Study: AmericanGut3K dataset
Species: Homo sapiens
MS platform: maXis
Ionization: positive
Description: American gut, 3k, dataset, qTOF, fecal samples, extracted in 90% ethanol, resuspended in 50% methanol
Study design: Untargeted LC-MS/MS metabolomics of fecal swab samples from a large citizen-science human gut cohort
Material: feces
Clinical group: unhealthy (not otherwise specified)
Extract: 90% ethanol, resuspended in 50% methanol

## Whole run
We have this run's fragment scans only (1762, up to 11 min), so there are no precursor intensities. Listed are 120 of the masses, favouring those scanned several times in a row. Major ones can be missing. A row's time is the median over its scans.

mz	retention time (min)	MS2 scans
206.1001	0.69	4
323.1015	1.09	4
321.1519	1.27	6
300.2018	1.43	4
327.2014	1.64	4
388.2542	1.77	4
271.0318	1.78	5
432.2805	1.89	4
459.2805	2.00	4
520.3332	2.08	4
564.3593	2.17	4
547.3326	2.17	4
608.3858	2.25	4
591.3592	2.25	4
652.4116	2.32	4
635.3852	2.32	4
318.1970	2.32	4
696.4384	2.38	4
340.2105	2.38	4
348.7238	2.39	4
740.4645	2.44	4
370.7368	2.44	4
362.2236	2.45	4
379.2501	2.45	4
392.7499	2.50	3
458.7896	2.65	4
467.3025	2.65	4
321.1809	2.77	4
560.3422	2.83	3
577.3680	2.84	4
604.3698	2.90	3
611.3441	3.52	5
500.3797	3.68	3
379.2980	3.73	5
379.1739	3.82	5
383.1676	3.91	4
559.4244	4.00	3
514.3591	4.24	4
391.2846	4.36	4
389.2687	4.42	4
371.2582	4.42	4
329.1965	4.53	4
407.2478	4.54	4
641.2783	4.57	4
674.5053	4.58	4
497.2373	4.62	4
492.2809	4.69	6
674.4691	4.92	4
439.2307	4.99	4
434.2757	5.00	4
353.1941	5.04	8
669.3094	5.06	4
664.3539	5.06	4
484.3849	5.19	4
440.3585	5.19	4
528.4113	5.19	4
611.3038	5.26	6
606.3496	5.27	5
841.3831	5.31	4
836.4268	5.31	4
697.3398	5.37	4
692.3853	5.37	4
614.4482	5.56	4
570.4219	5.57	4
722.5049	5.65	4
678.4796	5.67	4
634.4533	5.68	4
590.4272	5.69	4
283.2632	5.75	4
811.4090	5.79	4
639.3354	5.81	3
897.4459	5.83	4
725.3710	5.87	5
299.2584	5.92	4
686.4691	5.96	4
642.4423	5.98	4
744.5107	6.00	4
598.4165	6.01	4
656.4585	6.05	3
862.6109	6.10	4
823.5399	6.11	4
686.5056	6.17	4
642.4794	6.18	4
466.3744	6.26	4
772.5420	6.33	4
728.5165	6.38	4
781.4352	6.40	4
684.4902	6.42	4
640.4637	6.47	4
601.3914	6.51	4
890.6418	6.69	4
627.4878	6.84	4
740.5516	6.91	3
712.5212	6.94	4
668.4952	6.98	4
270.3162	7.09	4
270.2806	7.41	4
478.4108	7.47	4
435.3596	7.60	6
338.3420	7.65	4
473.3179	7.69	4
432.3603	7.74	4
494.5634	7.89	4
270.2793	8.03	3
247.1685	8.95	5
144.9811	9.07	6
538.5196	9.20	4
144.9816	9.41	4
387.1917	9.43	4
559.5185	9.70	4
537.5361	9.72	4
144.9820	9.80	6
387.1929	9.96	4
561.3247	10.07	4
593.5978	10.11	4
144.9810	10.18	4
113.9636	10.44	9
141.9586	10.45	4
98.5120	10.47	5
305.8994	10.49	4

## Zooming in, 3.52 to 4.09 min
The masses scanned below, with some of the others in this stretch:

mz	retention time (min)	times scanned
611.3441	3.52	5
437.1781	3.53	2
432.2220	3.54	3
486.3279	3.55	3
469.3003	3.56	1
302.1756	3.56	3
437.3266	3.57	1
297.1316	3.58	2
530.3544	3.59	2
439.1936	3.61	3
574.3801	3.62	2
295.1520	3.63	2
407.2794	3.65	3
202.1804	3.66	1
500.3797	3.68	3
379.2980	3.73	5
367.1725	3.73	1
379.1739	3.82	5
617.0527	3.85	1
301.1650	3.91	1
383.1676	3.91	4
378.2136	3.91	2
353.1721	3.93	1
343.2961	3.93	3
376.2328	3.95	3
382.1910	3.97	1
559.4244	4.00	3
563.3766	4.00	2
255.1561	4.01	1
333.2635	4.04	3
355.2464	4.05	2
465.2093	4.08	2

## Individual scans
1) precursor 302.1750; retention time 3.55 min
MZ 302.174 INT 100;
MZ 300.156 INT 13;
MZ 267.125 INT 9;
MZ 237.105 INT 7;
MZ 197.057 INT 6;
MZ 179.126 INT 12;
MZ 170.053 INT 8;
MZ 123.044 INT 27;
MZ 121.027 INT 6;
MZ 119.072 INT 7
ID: Ion C18H24NO3+, likely [M+H]+ of C18H23NO3; structure open.

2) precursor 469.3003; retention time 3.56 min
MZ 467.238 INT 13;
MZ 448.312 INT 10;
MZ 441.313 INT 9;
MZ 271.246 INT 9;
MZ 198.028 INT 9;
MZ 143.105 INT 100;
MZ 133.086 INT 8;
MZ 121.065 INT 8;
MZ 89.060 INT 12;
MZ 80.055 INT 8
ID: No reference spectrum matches. No confident formula. Small ions: 121.065 C8H9O+, 89.060 C4H9O2+.

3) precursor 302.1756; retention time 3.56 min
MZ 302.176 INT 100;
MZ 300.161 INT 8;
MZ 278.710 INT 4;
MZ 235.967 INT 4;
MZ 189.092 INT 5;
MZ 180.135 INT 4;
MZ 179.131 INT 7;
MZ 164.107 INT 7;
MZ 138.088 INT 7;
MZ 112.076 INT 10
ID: Tentative composition C18H24NO3+.

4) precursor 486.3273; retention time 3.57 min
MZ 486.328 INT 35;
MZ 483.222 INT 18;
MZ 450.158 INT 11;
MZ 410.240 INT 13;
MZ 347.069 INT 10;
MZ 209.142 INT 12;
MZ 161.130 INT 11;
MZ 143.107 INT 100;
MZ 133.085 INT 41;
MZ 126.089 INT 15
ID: Ion C22H48NO10+, likely [M+NH4]+ of C22H44O10; structure open. This scan alone may not settle the call. Estimated probability 0.93.
Peaks:
m/z 143.107 C8H15O2+
m/z 486.328 C22H48NO10+ (precursor)
Chance of each structure for C22H44O10 [M+NH4]+:
41% CCCCCC(=O)OCCOCCOCCOCCOCCOCCOCCOCCO
59% not listed

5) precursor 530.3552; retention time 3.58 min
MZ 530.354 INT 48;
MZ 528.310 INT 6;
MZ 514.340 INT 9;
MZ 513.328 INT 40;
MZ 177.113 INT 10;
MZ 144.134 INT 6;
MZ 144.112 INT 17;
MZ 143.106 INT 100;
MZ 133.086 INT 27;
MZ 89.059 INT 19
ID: Tentatively CCCCCC(=O)OCCOCCOCCOCCOCCOCCOCCOCCOCCO (C24H48O11, [M+NH4]+). Estimated probability 0.67. Likely class: Fatty Acyls.
Peaks:
m/z 89.059 C4H9O2+
m/z 143.106 C8H15O2+
m/z 513.328 C24H49O11+
m/z 530.354 C24H52NO11+ (precursor)
Chance of each structure for C24H48O11 [M+NH4]+:
67% CCCCCC(=O)OCCOCCOCCOCCOCCOCCOCCOCCOCCO
33% not listed

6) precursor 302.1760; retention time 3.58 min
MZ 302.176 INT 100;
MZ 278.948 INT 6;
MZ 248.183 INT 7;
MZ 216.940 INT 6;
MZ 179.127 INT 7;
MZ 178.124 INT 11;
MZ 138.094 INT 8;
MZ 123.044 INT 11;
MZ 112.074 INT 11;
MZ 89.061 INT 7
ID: Tentative composition C18H24NO3+. This scan alone may not settle the call.

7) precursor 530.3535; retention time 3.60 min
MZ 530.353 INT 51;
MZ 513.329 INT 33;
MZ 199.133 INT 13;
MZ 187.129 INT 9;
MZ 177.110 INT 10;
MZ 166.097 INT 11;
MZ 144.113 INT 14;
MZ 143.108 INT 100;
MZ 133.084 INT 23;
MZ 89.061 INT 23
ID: Ion formula C24H52NO11+; adduct and structure open. This scan alone may not settle the call.

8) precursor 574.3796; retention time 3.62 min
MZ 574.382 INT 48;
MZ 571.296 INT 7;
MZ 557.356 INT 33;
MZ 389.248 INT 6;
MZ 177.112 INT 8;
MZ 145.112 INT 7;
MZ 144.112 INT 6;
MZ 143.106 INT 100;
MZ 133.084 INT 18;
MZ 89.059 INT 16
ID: Ion formula C26H56NO12+; adduct and structure open. Estimated probability 0.91.
Peaks:
m/z 89.059 C4H9O2+
m/z 143.106 C8H15O2+
m/z 574.382 C26H56NO12+ (precursor)

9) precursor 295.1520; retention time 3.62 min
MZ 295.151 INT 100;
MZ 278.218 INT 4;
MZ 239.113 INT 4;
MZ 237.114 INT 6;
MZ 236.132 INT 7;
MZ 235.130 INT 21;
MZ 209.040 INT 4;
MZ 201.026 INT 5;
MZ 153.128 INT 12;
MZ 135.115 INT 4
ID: Tentative composition C14H24NaO5+.

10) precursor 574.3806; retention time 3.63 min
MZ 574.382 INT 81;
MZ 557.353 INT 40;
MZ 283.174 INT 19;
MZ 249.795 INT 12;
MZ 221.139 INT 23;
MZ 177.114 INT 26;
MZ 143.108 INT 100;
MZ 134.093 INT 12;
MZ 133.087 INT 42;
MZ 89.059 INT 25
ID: Tentative composition C26H56NO12+.

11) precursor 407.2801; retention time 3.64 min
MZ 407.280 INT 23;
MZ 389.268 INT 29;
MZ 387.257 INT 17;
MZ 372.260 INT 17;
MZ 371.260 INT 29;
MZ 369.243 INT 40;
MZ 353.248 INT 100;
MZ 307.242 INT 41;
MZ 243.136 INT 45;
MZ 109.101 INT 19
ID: Ion formula C24H39O5+; adduct and structure open. This scan alone may not settle the call.

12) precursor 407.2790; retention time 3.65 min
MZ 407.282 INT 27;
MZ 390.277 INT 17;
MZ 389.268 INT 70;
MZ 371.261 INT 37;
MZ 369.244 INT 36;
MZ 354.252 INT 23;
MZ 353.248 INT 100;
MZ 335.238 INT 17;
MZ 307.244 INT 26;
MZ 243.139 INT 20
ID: Tentatively 3-alpha-7-beta-12-keto, CC(CCC(=O)O)C1CCC2C3C(O)CC4CC(O)CCC4(C)C3CC(=O)C12C (C24H38O5, [M+H]+). Estimated probability 0.54.
Peaks:
m/z 335.238 C24H31O+
m/z 353.248 C24H33O2+
m/z 389.268 C24H37O4+
m/z 390.277 C24H38O4+•
m/z 407.282 C24H39O5+ (precursor)
Chance of each structure for C24H38O5 [M+H]+:
54% 3-alpha-7-beta-12-keto, CC(CCC(=O)O)C1CCC2C3C(O)CC4CC(O)CCC4(C)C3CC(=O)C12C
5% 3alpha,12beta-Dihydroxy-11-oxo-5beta-cholan-24-oic Acid, CC(CCC(=O)O)C1CCC2C3CCC4CC(O)CCC4(C)C3C(=O)C(O)C12C
4% CC(CCC(=O)O)C1CC(=O)C2C3CCC4CC(O)CCC4(C)C3CC(O)C12C
37% not listed

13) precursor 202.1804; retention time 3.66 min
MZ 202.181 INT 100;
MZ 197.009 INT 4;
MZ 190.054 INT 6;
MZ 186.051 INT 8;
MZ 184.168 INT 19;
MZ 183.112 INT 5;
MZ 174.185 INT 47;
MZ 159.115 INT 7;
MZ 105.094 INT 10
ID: Ion C11H24NO2+, likely [M+H]+ of C11H23NO2; structure open. Estimated probability 0.94.
Peaks:
m/z 174.185 C10H24NO+
m/z 184.168 C11H22NO+
m/z 202.181 C11H24NO2+ (precursor)
Chance of each structure for C11H23NO2 [M+H]+:
16% 11-aminoundecanoicacid, NCCCCCCCCCCC(=O)O
84% not listed

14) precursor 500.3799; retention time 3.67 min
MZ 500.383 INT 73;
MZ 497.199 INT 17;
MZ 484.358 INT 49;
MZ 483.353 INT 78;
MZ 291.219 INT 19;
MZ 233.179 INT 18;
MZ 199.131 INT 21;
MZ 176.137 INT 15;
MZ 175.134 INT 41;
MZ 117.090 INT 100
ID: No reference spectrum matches. No confident formula. Losses from the precursor: NH3 to 483.353.

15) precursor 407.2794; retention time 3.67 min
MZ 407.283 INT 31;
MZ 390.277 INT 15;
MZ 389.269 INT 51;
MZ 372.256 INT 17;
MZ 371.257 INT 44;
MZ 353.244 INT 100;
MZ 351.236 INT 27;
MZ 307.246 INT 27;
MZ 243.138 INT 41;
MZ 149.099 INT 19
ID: Ion formula C24H39O5+; adduct and structure open.

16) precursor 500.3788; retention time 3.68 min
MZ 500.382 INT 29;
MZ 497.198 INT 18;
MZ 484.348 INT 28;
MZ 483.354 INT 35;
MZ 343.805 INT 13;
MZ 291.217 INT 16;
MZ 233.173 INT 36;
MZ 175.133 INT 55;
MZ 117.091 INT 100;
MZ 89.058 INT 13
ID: Tentative composition C24H54NO9+. Estimated probability 0.82.
Peaks:
m/z 117.091 C6H13O2+
m/z 175.133 C9H19O3+
m/z 233.173 C12H25O4+
m/z 483.354 C24H51O9+
m/z 484.348 C23H50NO9+
m/z 500.382 C24H54NO9+ (precursor)

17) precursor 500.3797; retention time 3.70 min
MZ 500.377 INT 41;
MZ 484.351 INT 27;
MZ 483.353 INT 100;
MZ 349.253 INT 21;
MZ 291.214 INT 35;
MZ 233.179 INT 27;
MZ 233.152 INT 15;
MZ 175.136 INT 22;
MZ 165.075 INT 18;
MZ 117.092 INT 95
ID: Tentative composition C24H54NO9+. This scan alone may not settle the call.

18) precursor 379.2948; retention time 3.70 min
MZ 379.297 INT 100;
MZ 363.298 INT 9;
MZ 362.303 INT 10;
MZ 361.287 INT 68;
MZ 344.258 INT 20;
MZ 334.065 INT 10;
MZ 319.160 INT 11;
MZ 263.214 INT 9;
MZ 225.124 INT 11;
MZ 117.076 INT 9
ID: Tentative composition C22H39N2O3+.

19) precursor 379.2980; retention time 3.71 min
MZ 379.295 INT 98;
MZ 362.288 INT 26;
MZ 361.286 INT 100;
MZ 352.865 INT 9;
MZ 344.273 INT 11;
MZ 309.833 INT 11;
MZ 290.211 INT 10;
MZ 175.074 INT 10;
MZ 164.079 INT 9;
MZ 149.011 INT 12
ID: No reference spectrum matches. No confident formula. Losses from the precursor: H2O to 361.286.

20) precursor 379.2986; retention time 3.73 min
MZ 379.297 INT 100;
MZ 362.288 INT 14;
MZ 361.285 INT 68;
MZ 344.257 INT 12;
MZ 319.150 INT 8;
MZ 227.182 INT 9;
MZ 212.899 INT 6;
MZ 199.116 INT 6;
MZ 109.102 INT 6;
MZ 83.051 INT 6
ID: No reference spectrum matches. Ranked ion formulas (unconfirmed): C20H44O4P+ 0.09. Small ions: 109.102 C8H13+.

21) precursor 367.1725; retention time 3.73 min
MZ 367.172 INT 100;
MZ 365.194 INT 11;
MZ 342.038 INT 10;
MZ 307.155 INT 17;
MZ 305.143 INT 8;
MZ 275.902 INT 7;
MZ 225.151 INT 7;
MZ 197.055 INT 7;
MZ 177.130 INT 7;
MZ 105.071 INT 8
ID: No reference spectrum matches. No confident formula. Small ions: 105.071 C8H9+.

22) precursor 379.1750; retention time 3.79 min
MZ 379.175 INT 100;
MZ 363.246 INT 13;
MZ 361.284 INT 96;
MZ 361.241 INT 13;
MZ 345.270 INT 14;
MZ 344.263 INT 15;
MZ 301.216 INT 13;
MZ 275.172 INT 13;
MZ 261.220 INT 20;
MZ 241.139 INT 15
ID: Tentative composition C20H27O7+. This scan alone may not settle the call. Much of the strong signal is not assigned to this ion.

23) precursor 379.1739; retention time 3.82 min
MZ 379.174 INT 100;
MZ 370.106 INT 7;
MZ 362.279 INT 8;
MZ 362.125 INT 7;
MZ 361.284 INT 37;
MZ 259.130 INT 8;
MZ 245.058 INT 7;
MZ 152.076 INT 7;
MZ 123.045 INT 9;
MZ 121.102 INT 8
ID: Tentative composition C20H27O7+. This scan alone may not settle the call.

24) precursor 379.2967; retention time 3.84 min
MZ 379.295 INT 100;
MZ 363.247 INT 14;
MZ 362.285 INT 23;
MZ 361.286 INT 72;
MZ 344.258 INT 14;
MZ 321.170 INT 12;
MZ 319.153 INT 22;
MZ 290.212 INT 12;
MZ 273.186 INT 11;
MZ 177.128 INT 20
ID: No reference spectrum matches. No confident formula. Losses from the precursor: H2O to 361.286, H2O + NH3 to 344.258.

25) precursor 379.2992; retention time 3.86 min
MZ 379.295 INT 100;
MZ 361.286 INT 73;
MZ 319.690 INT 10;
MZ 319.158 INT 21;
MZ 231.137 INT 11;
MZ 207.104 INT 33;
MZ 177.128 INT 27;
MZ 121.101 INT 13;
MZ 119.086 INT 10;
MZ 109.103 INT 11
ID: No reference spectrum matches. No confident formula. Small ions: 121.101 C9H13+, 119.086 C9H11+.

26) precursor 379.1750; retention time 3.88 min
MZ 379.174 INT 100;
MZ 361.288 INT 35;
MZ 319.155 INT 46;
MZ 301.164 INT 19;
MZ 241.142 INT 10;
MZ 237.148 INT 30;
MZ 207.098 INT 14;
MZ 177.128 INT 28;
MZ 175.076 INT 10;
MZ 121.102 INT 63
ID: Tentative composition C20H27O7+. Estimated probability 0.84.
Peaks:
m/z 121.102 C9H13+
m/z 237.148 C14H21O3+
m/z 241.142 C13H21O4+
m/z 319.155 C18H23O5+
m/z 379.174 C20H27O7+ (precursor)

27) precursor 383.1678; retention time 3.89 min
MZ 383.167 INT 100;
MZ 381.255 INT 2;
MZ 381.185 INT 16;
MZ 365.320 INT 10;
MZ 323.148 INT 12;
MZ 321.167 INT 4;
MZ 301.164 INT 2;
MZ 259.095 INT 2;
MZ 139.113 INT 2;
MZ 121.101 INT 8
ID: Ion formula C17H28NaO8+; adduct and structure open. This scan alone may not settle the call.

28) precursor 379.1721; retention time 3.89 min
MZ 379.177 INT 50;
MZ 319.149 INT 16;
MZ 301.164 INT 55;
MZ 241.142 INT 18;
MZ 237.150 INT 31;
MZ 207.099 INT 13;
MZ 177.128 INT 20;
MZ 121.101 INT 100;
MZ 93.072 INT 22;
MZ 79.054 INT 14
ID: Tentative composition C20H27O7+. This scan alone may not settle the call.

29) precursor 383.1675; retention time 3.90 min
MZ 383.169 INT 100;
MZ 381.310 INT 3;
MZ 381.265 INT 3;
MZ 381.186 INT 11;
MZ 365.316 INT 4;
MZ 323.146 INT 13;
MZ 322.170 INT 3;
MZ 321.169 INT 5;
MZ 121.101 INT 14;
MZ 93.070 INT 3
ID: Tentative composition C17H28NaO8+.

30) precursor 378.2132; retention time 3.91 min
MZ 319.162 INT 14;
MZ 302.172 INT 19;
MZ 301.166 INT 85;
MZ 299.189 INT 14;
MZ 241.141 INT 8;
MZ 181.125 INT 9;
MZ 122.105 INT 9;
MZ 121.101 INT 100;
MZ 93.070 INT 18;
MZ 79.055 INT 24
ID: Ion C17H32NO8+, likely [M+NH4]+ of C17H28O8; structure open. Estimated probability 0.93.
Peaks:
m/z 79.055 C6H7+
m/z 93.070 C7H9+
m/z 121.101 C9H13+
Chance of each structure for C17H28O8 [M+NH4]+:
14% [5-acetyloxy-3,3-bis(2-acetyloxyethyl)pentyl] acetate, CC(=O)OCCC(CCOC(C)=O)(CCOC(C)=O)CCOC(C)=O
11% 4,6,8-triacetyloxynonan-2-yl acetate, CC(=O)OC(C)CC(CC(CC(C)OC(C)=O)OC(C)=O)OC(C)=O
6% [(2R,3R,4R,5S)-3,4,5-triacetyloxynonan-2-yl] acetate, CCCCC(OC(C)=O)C(OC(C)=O)C(OC(C)=O)C(C)OC(C)=O
3% CC(=O)OCC(CCCCCC(COC(C)=O)OC(C)=O)OC(C)=O (in silico)
66% not listed

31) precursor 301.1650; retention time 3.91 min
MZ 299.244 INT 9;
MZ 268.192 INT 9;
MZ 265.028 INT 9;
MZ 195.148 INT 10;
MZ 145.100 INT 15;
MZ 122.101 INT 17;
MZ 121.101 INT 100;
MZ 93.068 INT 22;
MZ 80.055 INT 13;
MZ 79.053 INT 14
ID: Tentative composition C15H25O6+. Estimated probability 0.58.
Peaks:
m/z 79.053 C6H7+
m/z 121.101 C9H13+
m/z 145.100 C11H13+
Chance of each structure for C15H24O6 [M+H]+:
10% trimethyl 1,3,5-trimethylcyclohexane-1,3,5-tricarboxylate, COC(=O)C1(C)CC(C)(C(=O)OC)CC(C)(C(=O)OC)C1
5% trimethyl 1,1,3-trimethylhex-5-ene-1,3,5-tricarboxylate, C=C(CC(C)(CC(C)(C)C(=O)OC)C(=O)OC)C(=O)OC
85% not listed

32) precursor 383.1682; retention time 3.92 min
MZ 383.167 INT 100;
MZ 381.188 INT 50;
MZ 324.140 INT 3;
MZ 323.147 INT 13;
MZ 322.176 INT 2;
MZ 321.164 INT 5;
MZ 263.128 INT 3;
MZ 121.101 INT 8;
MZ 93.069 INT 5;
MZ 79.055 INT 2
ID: Comes out with scan 30, and the two masses fit one molecule, C17H28O8, as [M+NH4]+ there and [M+Na]+ here. That would make the ion C17H28NaO8+.

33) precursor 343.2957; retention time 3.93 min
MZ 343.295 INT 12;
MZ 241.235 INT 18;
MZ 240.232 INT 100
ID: Ion formula C19H39N2O3+; adduct and structure open. Estimated probability 1.00. Likely class: Carboxylic acids and derivatives.
Peaks:
m/z 240.232 C15H30NO+
m/z 343.295 C19H39N2O3+ (precursor)

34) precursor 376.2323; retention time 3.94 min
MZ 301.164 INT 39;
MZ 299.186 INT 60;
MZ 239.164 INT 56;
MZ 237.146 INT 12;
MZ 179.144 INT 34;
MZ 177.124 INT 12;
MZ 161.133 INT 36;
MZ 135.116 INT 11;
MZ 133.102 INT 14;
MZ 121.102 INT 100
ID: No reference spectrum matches. No confident formula. Small ions: 161.133 C12H17+, 135.116 C10H15+.

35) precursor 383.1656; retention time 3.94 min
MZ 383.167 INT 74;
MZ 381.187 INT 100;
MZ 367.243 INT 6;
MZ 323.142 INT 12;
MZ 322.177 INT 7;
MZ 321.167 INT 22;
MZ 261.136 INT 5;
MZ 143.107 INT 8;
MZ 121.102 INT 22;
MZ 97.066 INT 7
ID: Comes out with scan 30, and the two masses fit one molecule, C17H28O8, as [M+NH4]+ there and [M+Na]+ here. That would make the ion C17H28NaO8+.

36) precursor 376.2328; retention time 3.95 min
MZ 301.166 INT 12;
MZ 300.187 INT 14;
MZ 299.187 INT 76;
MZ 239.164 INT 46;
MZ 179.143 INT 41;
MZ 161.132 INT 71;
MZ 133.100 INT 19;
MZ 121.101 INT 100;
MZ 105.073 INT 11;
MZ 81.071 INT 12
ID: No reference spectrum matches. No confident formula. Small ions: 161.132 C12H17+, 121.101 C9H13+.

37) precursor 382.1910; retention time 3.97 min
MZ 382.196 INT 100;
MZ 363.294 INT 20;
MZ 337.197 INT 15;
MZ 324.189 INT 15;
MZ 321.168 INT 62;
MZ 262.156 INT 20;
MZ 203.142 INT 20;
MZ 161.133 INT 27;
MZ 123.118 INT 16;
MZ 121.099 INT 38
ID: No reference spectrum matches. No confident formula. Small ions: 161.133 C12H17+.

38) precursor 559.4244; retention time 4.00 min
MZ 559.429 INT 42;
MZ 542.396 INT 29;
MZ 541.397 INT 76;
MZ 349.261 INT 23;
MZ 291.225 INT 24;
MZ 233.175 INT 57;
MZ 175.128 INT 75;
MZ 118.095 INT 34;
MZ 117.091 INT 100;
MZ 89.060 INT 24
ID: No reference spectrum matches. No confident formula. Losses from the precursor: NH3 to 542.396. Small ions: 117.091 C6H13O2+, 89.060 C4H9O2+. Often a marker: 89.060 (polyethylene glycol unit); isomers are possible.

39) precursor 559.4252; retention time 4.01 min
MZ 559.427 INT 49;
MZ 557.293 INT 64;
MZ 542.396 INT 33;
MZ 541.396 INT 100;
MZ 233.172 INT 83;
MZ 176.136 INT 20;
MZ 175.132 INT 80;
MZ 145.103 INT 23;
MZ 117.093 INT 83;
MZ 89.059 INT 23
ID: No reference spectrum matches. No confident formula. Losses from the precursor: NH3 to 542.396. Small ions: 89.059 C4H9O2+. Often a marker: 89.059 (polyethylene glycol unit); isomers are possible.

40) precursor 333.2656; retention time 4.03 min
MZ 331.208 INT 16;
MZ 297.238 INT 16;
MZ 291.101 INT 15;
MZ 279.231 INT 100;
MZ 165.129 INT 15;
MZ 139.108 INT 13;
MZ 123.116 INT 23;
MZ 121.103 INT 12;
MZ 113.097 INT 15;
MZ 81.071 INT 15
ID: Ion C18H37O5+, likely [M+H]+ of C18H36O5; structure open. This scan alone may not settle the call. Estimated probability 0.78.
Peaks:
m/z 81.071 C6H9+
m/z 123.116 C9H15+
m/z 279.231 C18H31O2+

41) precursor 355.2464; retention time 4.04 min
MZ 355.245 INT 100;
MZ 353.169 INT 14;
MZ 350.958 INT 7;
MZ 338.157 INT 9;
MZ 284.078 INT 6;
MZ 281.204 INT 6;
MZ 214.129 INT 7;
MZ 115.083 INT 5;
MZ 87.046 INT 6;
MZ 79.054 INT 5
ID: Elutes with scan 40, and the two masses fit one molecule, C18H36O5, as [M+H]+ there and [M+Na]+ here. So this ion is probably C18H36NaO5+.

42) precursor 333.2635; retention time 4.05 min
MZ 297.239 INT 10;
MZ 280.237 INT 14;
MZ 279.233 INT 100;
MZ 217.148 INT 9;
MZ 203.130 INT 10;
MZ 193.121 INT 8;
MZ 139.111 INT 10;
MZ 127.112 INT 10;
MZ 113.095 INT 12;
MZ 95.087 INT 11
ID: Ion C18H37O5+, likely [M+H]+ of C18H36O5; structure open. This scan alone may not settle the call. Estimated probability 0.78.
Peaks:
m/z 113.095 C7H13O+
m/z 127.112 C8H15O+
m/z 139.111 C9H15O+
m/z 279.233 C18H31O2+

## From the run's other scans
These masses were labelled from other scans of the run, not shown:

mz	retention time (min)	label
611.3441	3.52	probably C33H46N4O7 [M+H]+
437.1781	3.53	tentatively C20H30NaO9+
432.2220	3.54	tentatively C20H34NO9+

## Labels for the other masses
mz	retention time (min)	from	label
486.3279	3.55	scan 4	probably C22H44O10 [M+NH4]+
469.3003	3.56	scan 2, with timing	probably [M+H]+ of the molecule that gives 486.3279 (C22H44O10)
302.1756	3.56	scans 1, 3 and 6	probably C18H23NO3 [M+H]+
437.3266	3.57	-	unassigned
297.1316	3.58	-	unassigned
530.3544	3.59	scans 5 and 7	tentatively CCCCCC(=O)OCCOCCOCCOCCOCCOCCOCCOCCOCCO, C24H48O11 [M+NH4]+, usually a lab contaminant
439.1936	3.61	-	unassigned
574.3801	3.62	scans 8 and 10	C26H56NO12+
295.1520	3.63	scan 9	tentatively C14H24NaO5+
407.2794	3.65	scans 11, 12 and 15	tentatively 3-alpha-7-beta-12-keto, C24H38O5 [M+H]+
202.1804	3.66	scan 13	probably C11H23NO2 [M+H]+
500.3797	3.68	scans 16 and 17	tentatively C24H54NO9+
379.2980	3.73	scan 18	tentatively C22H39N2O3+
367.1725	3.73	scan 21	unassigned
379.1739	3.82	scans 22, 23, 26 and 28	tentatively C20H27O7+ (the spectrum may be mixed)
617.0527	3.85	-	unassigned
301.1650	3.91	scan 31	tentatively C15H25O6+
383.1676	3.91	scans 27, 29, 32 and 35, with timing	probably [M+Na]+ of the molecule that gives 378.2136 (C17H28O8)
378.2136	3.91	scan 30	probably C17H28O8 [M+NH4]+
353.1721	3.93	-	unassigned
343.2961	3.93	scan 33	C19H39N2O3+
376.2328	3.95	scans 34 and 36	unassigned
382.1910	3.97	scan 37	unassigned
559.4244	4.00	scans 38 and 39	unassigned
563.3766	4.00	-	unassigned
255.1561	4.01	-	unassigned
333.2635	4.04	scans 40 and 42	probably C18H36O5 [M+H]+
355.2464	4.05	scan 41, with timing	probably [M+Na]+ of the molecule that gives 333.2635 (C18H36O5)
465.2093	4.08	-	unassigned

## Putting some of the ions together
- At 3.55 min, 2 masses probably come from one molecule, C22H44O10: 486.3279 [M+NH4]+ and 469.3003 [M+H]+.
- At 3.91 min, 2 masses probably come from one molecule, C17H28O8: 378.2136 [M+NH4]+ and 383.1676 [M+Na]+.
- At 4.04 min, 2 masses probably come from one molecule, C18H36O5: 333.2635 [M+H]+ and 355.2464 [M+Na]+.